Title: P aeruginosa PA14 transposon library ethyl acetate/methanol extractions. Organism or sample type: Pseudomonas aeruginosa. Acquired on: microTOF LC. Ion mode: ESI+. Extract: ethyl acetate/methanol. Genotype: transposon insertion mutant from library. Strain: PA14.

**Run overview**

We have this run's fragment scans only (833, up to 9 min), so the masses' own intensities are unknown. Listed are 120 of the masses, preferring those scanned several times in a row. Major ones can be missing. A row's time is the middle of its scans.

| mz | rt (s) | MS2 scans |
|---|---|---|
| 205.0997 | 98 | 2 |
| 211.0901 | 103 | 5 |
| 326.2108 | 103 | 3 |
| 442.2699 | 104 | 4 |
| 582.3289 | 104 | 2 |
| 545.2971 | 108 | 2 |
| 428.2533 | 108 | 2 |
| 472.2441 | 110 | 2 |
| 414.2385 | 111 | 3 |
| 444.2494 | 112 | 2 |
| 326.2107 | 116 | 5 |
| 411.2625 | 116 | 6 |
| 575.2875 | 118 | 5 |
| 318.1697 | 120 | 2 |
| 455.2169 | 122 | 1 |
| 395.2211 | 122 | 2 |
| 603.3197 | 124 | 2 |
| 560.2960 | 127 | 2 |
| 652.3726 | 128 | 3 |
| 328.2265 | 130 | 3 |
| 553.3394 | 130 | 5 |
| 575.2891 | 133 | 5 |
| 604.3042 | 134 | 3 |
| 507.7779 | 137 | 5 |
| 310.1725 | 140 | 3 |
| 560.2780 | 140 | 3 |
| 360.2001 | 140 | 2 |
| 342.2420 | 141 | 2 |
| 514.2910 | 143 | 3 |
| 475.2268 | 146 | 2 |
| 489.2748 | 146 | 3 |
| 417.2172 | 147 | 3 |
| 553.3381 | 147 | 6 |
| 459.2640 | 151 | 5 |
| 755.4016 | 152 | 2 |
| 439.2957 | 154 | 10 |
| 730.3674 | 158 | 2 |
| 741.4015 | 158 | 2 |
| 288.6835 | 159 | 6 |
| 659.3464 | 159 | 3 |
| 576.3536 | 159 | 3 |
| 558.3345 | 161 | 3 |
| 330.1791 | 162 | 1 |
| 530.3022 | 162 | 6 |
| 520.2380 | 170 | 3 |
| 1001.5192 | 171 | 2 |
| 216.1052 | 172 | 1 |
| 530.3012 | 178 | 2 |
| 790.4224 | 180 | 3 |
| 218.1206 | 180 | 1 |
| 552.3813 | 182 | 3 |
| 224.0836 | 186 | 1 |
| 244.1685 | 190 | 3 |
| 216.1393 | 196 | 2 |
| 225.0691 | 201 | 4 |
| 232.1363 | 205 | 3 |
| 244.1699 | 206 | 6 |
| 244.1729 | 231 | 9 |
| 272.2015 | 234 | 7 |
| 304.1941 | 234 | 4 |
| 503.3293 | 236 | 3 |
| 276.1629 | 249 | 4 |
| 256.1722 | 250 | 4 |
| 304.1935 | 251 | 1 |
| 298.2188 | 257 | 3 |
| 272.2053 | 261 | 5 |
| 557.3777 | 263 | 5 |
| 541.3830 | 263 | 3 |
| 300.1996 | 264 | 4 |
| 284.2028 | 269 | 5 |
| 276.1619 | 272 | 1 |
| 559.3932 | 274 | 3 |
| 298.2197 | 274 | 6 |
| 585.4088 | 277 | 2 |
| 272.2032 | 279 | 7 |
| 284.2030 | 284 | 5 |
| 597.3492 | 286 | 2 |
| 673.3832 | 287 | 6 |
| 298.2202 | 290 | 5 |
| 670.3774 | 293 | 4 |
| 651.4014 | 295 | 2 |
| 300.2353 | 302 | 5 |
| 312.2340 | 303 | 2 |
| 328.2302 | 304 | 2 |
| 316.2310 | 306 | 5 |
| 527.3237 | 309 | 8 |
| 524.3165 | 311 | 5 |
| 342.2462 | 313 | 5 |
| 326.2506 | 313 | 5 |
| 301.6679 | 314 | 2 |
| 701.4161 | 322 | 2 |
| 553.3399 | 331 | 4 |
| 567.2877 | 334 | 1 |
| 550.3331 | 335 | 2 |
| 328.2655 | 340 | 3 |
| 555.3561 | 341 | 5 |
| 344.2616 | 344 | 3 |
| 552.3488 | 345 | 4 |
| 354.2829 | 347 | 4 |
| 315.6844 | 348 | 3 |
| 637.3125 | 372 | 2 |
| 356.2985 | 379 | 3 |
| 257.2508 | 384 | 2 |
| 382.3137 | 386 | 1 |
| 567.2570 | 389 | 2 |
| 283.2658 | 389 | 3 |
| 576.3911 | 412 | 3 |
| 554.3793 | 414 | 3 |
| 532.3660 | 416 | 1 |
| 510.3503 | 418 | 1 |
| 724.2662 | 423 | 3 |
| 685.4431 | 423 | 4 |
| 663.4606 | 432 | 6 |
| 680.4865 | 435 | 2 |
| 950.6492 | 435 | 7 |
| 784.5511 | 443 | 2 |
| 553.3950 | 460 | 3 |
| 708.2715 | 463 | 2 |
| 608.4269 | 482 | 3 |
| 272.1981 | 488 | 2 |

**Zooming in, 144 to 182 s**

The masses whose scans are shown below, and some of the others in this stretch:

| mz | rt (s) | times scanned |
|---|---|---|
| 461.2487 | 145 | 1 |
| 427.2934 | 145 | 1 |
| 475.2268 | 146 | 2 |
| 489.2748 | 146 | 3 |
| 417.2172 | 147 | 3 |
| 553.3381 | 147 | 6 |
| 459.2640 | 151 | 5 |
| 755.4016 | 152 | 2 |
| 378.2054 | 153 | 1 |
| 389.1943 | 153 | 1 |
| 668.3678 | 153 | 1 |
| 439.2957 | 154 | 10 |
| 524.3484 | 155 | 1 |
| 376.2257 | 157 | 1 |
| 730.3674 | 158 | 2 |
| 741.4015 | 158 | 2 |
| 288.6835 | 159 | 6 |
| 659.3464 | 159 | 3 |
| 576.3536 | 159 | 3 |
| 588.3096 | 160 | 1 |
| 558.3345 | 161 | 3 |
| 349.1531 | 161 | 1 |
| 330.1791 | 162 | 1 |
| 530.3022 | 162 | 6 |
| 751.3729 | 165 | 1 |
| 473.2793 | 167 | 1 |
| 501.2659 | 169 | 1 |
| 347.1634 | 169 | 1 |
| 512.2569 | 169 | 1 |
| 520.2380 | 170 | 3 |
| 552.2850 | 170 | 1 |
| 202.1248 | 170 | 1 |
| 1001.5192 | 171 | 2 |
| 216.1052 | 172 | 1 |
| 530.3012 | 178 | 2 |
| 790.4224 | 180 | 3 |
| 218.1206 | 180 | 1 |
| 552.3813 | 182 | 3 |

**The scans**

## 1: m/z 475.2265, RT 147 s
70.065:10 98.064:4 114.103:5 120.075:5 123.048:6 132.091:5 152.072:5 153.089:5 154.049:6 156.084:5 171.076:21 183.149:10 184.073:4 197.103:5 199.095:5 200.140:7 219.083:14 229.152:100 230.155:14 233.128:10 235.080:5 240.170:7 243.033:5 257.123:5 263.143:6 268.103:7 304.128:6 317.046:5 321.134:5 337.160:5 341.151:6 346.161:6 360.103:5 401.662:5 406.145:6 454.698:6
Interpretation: C20H35N4O7S+; most likely C20H34N4O7S as [M+H]+. No structure assigned. This scan alone may not settle the call.
Structure candidates for C20H34N4O7S [M+H]+, most likely first:
  0.08 CCC(C)C(NC(=O)C1CCCN1C(=O)C(CCSC)NC(=O)C(N)CC(=O)O)C(=O)O (in silico)
  0.03 CSCCC(NC(=O)C(N)CC(=O)O)C(=O)N1CCCC1C(=O)NC(CC(C)C)C(=O)O (in silico)
  0.89 other
Peak assignments:
  70.065 = C4H8N+
  114.103 = C5H12N3+
  120.075 = C3H10N3O2+
  123.048 = C4H11O2S+
  154.049 = C7H8NO3+
  156.084 = C8H14NS+
  171.076 = C7H11N2O3+
  183.149 = C10H19N2O+
  200.140 = C9H18N3O2+
  219.083 = C13H15OS+
  229.152 = C11H21N2O3+
  233.128 = C13H17N2O2+
  240.170 = C12H22N3O2+
  268.103 = C13H18NO3S+
  317.046 = C11H13N2O7S+
  337.160 = C17H25N2O3S+

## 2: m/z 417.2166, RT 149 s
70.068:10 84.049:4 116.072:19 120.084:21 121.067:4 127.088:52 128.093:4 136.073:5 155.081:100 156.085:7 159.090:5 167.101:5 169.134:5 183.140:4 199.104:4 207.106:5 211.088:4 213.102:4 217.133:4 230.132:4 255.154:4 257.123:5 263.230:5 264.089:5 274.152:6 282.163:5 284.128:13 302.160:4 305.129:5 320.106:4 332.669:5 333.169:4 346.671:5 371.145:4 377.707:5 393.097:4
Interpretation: C21H29N4O5+; most likely C21H28N4O5 as [M+H]+. No structure assigned. This scan alone may not settle the call.
Structure candidates for C21H28N4O5 [M+H]+, most likely first:
  0.12 NCC(=O)N1CCCC1C(=O)NC(Cc1ccccc1)C(=O)N1CCCC1C(=O)O (in silico)
  0.88 other
Peak assignments:
  116.072 = C5H10NO2+
  127.088 = C6H11N2O+
  155.081 = C7H11N2O2+
  167.101 = C5H15N2O4+
  169.134 = C9H17N2O+
  199.104 = C4H15N4O5+
  207.106 = C6H15N4O4+
  211.088 = C13H11N2O+
  213.102 = C13H13N2O+
  217.133 = C13H17N2O+
  257.123 = C10H17N4O4+
  264.089 = C13H14NO5+
  282.163 = C17H20N3O+
  284.128 = C17H18NO3+
  305.129 = C19H17N2O2+

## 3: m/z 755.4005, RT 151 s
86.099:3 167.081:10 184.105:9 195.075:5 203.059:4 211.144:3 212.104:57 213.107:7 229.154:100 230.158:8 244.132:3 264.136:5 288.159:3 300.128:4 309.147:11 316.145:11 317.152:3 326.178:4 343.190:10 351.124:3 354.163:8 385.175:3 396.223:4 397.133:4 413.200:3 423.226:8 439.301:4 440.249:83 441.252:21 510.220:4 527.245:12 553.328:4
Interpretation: C33H55N8O12+; most likely C33H54N8O12 as [M+H]+. No structure assigned.
Peak assignments:
  167.081 = C8H11N2O2+
  212.104 = C9H14N3O3+

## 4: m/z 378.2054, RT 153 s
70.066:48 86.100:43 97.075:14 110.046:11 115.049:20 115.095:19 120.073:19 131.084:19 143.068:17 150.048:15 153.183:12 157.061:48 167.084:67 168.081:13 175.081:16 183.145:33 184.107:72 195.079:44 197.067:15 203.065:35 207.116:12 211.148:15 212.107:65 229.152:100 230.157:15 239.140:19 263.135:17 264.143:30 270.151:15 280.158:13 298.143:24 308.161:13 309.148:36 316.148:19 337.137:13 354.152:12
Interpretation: Best ion formula, uncertain: C19H28N3O5+. This scan alone may not settle the call.
Peak assignments:
  70.066 = C4H8N+
  97.075 = C5H9N2+
  110.046 = C2H8NO4+
  115.049 = C4H7N2O2+
  131.084 = C10H11+
  157.061 = C6H9N2O3+
  167.084 = C13H11+
  168.081 = C12H10N+
  184.107 = C8H14N3O2+
  203.065 = C7H11N2O5+
  207.116 = C16H15+
  211.148 = C16H19+
  212.107 = C14H14NO+
  229.152 = C11H21N2O3+
  270.151 = C17H20NO2+
  308.161 = C15H22N3O4+ loss of C4H6O

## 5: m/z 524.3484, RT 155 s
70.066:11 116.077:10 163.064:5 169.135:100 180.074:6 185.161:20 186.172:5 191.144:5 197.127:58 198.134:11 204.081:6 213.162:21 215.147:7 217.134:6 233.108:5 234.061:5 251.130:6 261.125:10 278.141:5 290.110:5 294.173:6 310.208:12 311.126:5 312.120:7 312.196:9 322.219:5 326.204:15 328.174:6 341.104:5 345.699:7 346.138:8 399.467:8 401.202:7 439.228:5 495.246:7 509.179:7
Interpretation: Tentatively CC(C)CC(NC(=O)C(N)C(C)C)C(=O)N1CCCC1C(=O)NC(C(=O)N1CCCC1C(=O)O)C(C)C or a related isomer (C26H45N5O6, [M+H]+). This scan alone may not settle the call.
Peak assignments:
  70.066 = C4H8N+
  169.135 = C9H17N2O+
  186.172 = C8H20N5+
  191.144 = C13H19O+
  197.127 = C10H17N2O2+
  204.081 = C15H10N+
  213.162 = C16H21+
  217.134 = C13H17N2O+
  233.108 = C16H13N2+
  234.061 = C9H8N5O3+
  290.110 = C9H16N5O6+
  294.173 = C16H24NO4+
  310.208 = C11H28N5O5+
  311.126 = C14H19N2O6+
  312.120 = C13H18N3O6+
  322.219 = C15H32NO6+
  328.174 = C16H26NO6+

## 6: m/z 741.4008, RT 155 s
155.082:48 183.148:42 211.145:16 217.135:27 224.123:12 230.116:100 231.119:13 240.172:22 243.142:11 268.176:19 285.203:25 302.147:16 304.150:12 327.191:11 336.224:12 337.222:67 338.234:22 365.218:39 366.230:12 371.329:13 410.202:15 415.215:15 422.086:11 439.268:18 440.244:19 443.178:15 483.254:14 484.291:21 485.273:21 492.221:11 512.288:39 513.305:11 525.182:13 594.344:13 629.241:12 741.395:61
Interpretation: C36H53N8O9+; most likely C36H52N8O9 as [M+H]+. No structure assigned. This scan alone may not settle the call.
Structure candidates for C36H52N8O9 [M+H]+, most likely first:
  0.28 CCC(C)C(NC(=O)C1CCCN1C(=O)CNC(=O)C1CCCN1C(=O)C(N)Cc1ccccc1)C(=O)N1CCCC1C(=O)NC(CC(N)=O)C(=O)O
  0.72 other
Peak assignments:
  155.082 = C7H11N2O2+
  211.145 = C11H19N2O2+
  217.135 = C13H17N2O+
  422.086 = C22H16NO8+
  741.395 = C36H53N8O9+ (precursor)

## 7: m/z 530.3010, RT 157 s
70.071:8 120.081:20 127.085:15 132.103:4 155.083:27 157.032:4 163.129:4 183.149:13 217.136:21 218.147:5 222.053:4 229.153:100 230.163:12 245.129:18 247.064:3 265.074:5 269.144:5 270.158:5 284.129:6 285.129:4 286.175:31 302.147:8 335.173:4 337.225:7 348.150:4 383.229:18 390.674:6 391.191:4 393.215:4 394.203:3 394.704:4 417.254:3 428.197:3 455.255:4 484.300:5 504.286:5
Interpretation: Tentatively CCC(C)C(NC(=O)C1CCCN1C(=O)CNC(=O)C1CCCN1C(=O)C(N)Cc1ccccc1)C(=O)O or a related isomer (C27H39N5O6, [M+H]+).
Structure candidates for C27H39N5O6 [M+H]+, most likely first:
  0.36 CCC(C)C(NC(=O)C1CCCN1C(=O)CNC(=O)C1CCCN1C(=O)C(N)Cc1ccccc1)C(=O)O
  0.08 CC(C)CC(NC(=O)C1CCCN1C(=O)CNC(=O)C1CCCN1C(=O)C(N)Cc1ccccc1)C(=O)O (in silico)
  0.04 CCC(C)C(NC(=O)C1CCCN1C(=O)C(Cc1ccccc1)NC(=O)C1CCCN1C(=O)CN)C(=O)O
  0.52 other
Peak assignments:
  120.081 = C8H10N+
  127.085 = C6H11N2O+
  132.103 = C6H14NO2+
  155.083 = C7H11N2O2+
  183.149 = C10H19N2O+
  217.136 = C13H17N2O+
  229.153 = C11H21N2O3+
  245.129 = C14H17N2O2+
  269.144 = C8H21N4O6+
  284.129 = C17H18NO3+
  455.255 = C26H35N2O5+ loss of CH5N3O
  504.286 = C25H38N5O6+ loss of C2H2

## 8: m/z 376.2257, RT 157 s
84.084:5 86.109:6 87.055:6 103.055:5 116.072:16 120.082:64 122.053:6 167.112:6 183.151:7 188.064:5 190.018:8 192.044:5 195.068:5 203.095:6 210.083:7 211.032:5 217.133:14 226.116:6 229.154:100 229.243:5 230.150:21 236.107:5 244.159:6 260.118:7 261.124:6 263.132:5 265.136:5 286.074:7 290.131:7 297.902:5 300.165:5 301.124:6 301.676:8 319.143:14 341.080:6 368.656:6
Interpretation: Best ion formula, uncertain: C20H30N3O4+.
Structure candidates for C20H29N3O4 [M+H]+, most likely first:
  0.38 Phe-Pro-Ile, CCC(C)C(NC(=O)C1CCCN1C(=O)C(N)Cc1ccccc1)C(=O)O
  0.05 CC(C)C(NC(=O)C1CCN(C(=O)C(N)Cc2ccccc2)CC1)C(=O)O
  0.57 other
Peak assignments:
  87.055 = C3H7N2O+
  103.055 = C8H7+
  116.072 = C5H10NO2+
  120.082 = C8H10N+
  183.151 = C10H19N2O+
  217.133 = C13H17N2O+
  229.154 = C11H21N2O3+
  230.150 = C10H20N3O3+
  260.118 = C17H14N3+
  265.136 = C17H17N2O+

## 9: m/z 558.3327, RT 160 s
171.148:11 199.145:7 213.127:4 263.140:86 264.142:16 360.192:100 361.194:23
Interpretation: Likely CC(C)C(N)C(=O)NC(C(=O)N1CCCC1C(=O)N1CCCC1C(=O)NC(Cc1ccccc1)C(=O)O)C(C)C or a close isomer (C29H43N5O6, [M+H]+).
Peak assignments:
  171.148 = C9H19N2O+
  199.145 = C10H19N2O2+
  360.192 = C19H26N3O4+

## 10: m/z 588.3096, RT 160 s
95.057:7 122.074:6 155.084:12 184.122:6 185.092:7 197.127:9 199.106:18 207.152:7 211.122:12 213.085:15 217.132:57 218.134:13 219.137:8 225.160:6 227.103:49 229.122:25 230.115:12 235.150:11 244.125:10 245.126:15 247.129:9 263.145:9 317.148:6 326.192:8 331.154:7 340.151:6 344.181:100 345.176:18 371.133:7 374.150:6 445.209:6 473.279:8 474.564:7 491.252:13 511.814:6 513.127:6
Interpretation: C29H42N5O8+; most likely C29H41N5O8 as [M+H]+. No structure assigned. This scan alone may not settle the call.
Peak assignments:
  155.084 = C12H11+
  185.092 = C8H13N2O3+
  211.122 = C14H15N2+
  225.160 = C12H21N2O2+
  227.103 = C10H15N2O4+
  229.122 = C15H17O2+
  235.150 = C18H19+
  244.125 = C5H18N5O6+
  247.129 = C10H19N2O5+
  263.145 = C19H19O+
  326.192 = C12H28N3O7+
  345.176 = C14H25N4O6+
  371.133 = C18H19N4O5+
  374.150 = C17H20N5O5+
  473.279 = C25H37N4O5+
  491.252 = C24H35N4O7+ loss of C5H7NO

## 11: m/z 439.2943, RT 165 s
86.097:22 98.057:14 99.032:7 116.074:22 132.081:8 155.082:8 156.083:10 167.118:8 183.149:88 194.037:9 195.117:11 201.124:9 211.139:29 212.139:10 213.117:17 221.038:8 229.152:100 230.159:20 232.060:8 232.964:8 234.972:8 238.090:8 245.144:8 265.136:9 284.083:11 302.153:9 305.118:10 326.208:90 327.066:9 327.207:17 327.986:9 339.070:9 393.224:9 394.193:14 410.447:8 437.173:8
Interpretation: Best ion formula, uncertain: C22H39N4O5+.
Structure candidates for C22H38N4O5 [M+H]+, most likely first:
  0.07 CC(C)CC(N)C(=O)N1CCCC1C(=O)N1CCCC1C(=O)NC(CC(C)C)C(=O)O
  0.04 CCC(C)C(N)C(=O)N1CCCC1C(=O)N1CCCC1C(=O)NC(C(=O)O)C(C)CC (in silico)
  0.03 CCC(C)C(N)C(=O)N1CCCC1C(=O)N1CCCC1C(=O)NC(CC(C)C)C(=O)O (in silico)
  0.86 other
Peak assignments:
  86.097 = C5H12N+
  132.081 = C9H10N+
  155.082 = C7H11N2O2+
  167.118 = C9H15N2O+
  183.149 = C10H19N2O+
  195.117 = C15H15+
  201.124 = C9H17N2O3+
  211.139 = C6H19N4O4+
  212.139 = C10H18N3O2+
  213.117 = C5H17N4O5+
  232.060 = C12H10NO4+
  327.207 = C20H27N2O2+

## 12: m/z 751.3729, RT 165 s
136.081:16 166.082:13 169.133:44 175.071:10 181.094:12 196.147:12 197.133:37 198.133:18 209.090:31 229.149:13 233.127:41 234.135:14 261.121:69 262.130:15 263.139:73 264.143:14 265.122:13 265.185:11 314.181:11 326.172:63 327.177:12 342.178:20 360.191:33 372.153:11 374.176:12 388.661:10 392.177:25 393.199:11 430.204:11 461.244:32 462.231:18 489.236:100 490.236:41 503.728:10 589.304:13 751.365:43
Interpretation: Likely CC(C)C(NC(=O)C1CCCN1C(=O)C(N)Cc1ccc(O)cc1)C(=O)NC(CCC(=O)O)C(=O)N1CCCC1C(=O)NC(Cc1ccccc1)C(=O)O or a close isomer (C38H50N6O10, [M+H]+).
Peak assignments:
  166.082 = C4H12N3O4+
  169.133 = C9H17N2O+
  197.133 = C15H17+
  263.139 = C14H19N2O3+
  265.185 = C10H25N4O4+
  751.365 = C38H51N6O10+ (precursor)

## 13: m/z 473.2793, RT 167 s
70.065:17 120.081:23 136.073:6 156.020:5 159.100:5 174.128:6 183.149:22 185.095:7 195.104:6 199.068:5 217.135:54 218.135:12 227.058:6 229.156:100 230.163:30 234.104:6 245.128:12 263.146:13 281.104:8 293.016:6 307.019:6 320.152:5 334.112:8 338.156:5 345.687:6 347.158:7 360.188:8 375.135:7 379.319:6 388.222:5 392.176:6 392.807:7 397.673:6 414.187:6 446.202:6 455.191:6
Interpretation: C25H37N4O5+; most likely C25H36N4O5 as [M+H]+. No structure assigned. This scan alone may not settle the call.
Structure candidates for C25H36N4O5 [M+H]+, most likely first:
  0.15 CCC(C)C(NC(=O)C1CCCN1C(=O)C(Cc1ccccc1)NC(=O)C1CCCN1)C(=O)O (in silico)
  0.03 CC(C)CC(NC(=O)C1CCCN1C(=O)C(Cc1ccccc1)NC(=O)C1CCCN1)C(=O)O (in silico)
  0.82 other
Peak assignments:
  70.065 = C4H8N+
  120.081 = C8H10N+
  174.128 = C12H16N+
  183.149 = C10H19N2O+
  185.095 = C13H13O+
  217.135 = C13H17N2O+
  229.156 = C11H21N2O3+
  230.163 = C14H20N3+
  234.104 = C15H12N3+
  245.128 = C14H17N2O2+
  263.146 = C19H19O+
  320.152 = C17H22NO5+
  347.158 = C18H23N2O5+
  360.188 = C19H26N3O4+
  388.222 = C21H30N3O4+ loss of C4H7NO

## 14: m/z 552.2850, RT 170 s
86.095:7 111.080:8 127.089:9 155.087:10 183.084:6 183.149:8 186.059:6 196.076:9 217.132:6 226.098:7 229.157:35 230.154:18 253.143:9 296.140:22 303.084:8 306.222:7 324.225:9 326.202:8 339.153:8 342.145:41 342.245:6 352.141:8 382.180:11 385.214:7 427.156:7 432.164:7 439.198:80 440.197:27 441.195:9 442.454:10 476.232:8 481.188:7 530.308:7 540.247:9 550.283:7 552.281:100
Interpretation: C27H39N5NaO6+; most likely C27H39N5O6 as [M+Na]+. No structure assigned. Another ion of the same compound would help confirm this.
Peak assignments:
  86.095 = C5H12N+
  155.087 = C12H11+
  183.149 = C10H19N2O+
  196.076 = C13H10NO+
  226.098 = C13H12N3O+
  230.154 = C15H20NO+
  427.156 = C19H24N4NaO6+
  552.281 = C27H39N5NaO6+ (precursor)

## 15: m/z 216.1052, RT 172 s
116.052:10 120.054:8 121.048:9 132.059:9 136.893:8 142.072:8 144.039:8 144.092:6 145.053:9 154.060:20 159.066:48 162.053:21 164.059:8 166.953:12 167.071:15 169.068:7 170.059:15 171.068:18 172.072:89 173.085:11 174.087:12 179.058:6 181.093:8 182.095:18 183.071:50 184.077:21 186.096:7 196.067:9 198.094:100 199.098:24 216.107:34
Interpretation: Best ion formula, uncertain: C13H14NO2+.

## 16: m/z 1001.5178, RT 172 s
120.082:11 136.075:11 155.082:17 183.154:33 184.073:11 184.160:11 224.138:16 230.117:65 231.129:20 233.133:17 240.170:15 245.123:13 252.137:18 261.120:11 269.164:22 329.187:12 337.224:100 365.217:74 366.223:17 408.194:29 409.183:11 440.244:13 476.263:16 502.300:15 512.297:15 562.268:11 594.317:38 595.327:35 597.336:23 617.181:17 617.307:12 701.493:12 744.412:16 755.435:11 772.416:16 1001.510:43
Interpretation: C50H69N10O12+; most likely C50H68N10O12 as [M+H]+. No structure assigned. Likely class: Carboxylic acids and derivatives. This scan alone may not settle the call.
Structure candidates for C50H68N10O12 [M+H]+, most likely first:
  0.31 CCC(C)C(NC(=O)C1CCCN1C(=O)CNC(=O)C1CCCN1C(=O)C(Cc1ccccc1)NC(=O)C1CCCN1C(=O)C(N)Cc1ccc(O)cc1)C(=O)N1CCCC1C(=O)NC(CC(N)=O)C(=O)O
  0.69 other
Peak assignments:
  120.082 = C8H10N+
  136.075 = C8H10NO+
  155.082 = C7H11N2O2+
  233.133 = C18H17+
  1001.510 = C50H69N10O12+ (precursor)

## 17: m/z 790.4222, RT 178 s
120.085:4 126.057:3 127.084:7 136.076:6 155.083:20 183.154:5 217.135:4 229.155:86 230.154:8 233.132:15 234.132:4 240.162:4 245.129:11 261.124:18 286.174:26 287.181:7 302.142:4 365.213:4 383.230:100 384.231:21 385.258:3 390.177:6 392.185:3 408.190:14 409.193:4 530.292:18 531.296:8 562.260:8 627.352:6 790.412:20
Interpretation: Likely CCC(C)C(NC(=O)C1CCCN1C(=O)CNC(=O)C1CCCN1C(=O)C(Cc1ccccc1)NC(=O)C1CCCN1C(=O)C(N)Cc1ccc(O)cc1)C(=O)O or a close isomer (C41H55N7O9, [M+H]+).
Peak assignments:
  136.076 = C8H10NO+
  155.083 = C7H11N2O2+
  217.135 = C13H17N2O+
  229.155 = C11H21N2O3+
  230.154 = C15H20NO+
  233.132 = C18H17+
  245.129 = C14H17N2O2+
  790.412 = C41H56N7O9+ (precursor)

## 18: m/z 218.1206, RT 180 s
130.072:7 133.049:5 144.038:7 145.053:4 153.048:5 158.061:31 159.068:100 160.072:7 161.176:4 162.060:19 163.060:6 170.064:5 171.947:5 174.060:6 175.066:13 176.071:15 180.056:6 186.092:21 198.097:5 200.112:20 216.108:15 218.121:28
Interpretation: Best ion formula, uncertain: C13H16NO2+. This scan alone may not settle the call.
Structure candidates for C13H15NO2 [M+H]+, most likely first:
  0.08 2-butyl-1-hydroxyquinolin-4-one, CCCCc1cc(=O)c2ccccc2n1O
  0.03 CC(C)Cc1cc(=O)c2ccccc2n1O (in silico)
  0.89 other
Peak assignments:
  158.061 = C10H8NO+ loss of C3H8O
  176.071 = C10H10NO2+ loss of C3H6
  186.092 = C12H12NO+ loss of CH4O

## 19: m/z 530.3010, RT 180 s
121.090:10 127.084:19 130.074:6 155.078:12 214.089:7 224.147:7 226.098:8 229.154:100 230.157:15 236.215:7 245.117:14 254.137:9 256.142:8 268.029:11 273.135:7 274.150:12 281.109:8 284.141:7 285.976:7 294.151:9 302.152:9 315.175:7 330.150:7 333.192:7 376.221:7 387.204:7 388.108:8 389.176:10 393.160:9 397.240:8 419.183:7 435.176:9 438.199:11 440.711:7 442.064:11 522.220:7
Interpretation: Tentatively CCC(C)C(NC(=O)C1CCCN1C(=O)CNC(=O)C1CCCN1C(=O)C(N)Cc1ccccc1)C(=O)O or a related isomer (C27H39N5O6, [M+H]+). This scan alone may not settle the call.
Structure candidates for C27H39N5O6 [M+H]+, most likely first:
  0.33 CCC(C)C(NC(=O)C1CCCN1C(=O)CNC(=O)C1CCCN1C(=O)C(N)Cc1ccccc1)C(=O)O
  0.07 CC(C)CC(NC(=O)C1CCCN1C(=O)CNC(=O)C1CCCN1C(=O)C(N)Cc1ccccc1)C(=O)O (in silico)
  0.03 CCC(C)C(NC(=O)C1CCCN1C(=O)C(Cc1ccccc1)NC(=O)C1CCCN1C(=O)CN)C(=O)O
  0.57 other
Peak assignments:
  224.147 = C9H22NO5+
  226.098 = C13H12N3O+
  229.154 = C11H21N2O3+
  236.215 = C14H26N3+
  245.117 = C15H17O3+
  268.029 = C8H6N5O6+
  274.150 = C10H20N5O4+
  281.109 = C20H13N2+
  294.151 = C19H20NO2+
  302.152 = C16H20N3O3+
  333.192 = C17H25N4O3+
  438.199 = C24H28N3O5+

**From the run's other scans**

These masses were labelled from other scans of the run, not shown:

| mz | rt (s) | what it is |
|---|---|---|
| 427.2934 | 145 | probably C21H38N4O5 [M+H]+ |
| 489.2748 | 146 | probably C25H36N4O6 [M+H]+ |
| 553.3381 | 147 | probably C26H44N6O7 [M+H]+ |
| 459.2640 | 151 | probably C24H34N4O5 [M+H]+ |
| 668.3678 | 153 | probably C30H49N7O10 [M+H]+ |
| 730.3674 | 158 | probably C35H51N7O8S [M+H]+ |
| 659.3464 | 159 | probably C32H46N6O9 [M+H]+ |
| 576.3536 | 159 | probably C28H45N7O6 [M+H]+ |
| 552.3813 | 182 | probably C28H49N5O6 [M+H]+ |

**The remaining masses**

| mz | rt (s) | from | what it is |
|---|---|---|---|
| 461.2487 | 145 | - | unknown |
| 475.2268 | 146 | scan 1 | probably C20H34N4O7S [M+H]+ |
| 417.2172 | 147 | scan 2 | probably C21H28N4O5 [M+H]+ |
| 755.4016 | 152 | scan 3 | probably C33H54N8O12 [M+H]+ |
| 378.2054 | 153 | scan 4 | tentatively C19H28N3O5+ |
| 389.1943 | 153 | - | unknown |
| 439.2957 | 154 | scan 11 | tentatively C22H39N4O5+ |
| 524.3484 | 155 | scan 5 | tentatively CC(C)CC(NC(=O)C(N)C(C)C)C(=O)N1CCCC1C(=O)NC(C(=O)N1CCCC1C(=O)O)C(C)C or an isomer, C26H45N5O6 [M+H]+ |
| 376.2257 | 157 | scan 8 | tentatively C20H30N3O4+ |
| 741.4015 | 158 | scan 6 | probably C36H52N8O9 [M+H]+ |
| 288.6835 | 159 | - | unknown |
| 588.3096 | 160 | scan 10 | probably C29H41N5O8 [M+H]+ |
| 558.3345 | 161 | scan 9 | likely CC(C)C(N)C(=O)NC(C(=O)N1CCCC1C(=O)N1CCCC1C(=O)NC(Cc1ccccc1)C(=O)O)C(C)C or an isomer, C29H43N5O6 [M+H]+ |
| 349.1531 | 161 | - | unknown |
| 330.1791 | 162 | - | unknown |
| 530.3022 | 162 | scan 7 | tentatively CCC(C)C(NC(=O)C1CCCN1C(=O)CNC(=O)C1CCCN1C(=O)C(N)Cc1ccccc1)C(=O)O or an isomer, C27H39N5O6 [M+H]+ |
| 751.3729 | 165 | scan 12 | likely CC(C)C(NC(=O)C1CCCN1C(=O)C(N)Cc1ccc(O)cc1)C(=O)NC(CCC(=O)O)C(=O)N1CCCC1C(=O)NC(Cc1ccccc1)C(=O)O or an isomer, C38H50N6O10 [M+H]+ |
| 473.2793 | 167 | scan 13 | probably C25H36N4O5 [M+H]+ |
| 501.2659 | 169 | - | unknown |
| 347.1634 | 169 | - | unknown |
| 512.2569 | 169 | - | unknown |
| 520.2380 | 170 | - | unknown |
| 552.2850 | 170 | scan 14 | probably C27H39N5O6 [M+Na]+ |
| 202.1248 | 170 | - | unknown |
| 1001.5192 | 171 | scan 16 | probably C50H68N10O12 [M+H]+ |
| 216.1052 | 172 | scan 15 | tentatively C13H14NO2+ |
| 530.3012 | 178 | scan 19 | tentatively CCC(C)C(NC(=O)C1CCCN1C(=O)CNC(=O)C1CCCN1C(=O)C(N)Cc1ccccc1)C(=O)O or an isomer, C27H39N5O6 [M+H]+ |
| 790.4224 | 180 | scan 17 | likely CCC(C)C(NC(=O)C1CCCN1C(=O)CNC(=O)C1CCCN1C(=O)C(Cc1ccccc1)NC(=O)C1CCCN1C(=O)C(N)Cc1ccc(O)cc1)C(=O)O or an isomer, C41H55N7O9 [M+H]+ |
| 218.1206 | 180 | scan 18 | tentatively C13H16NO2+ |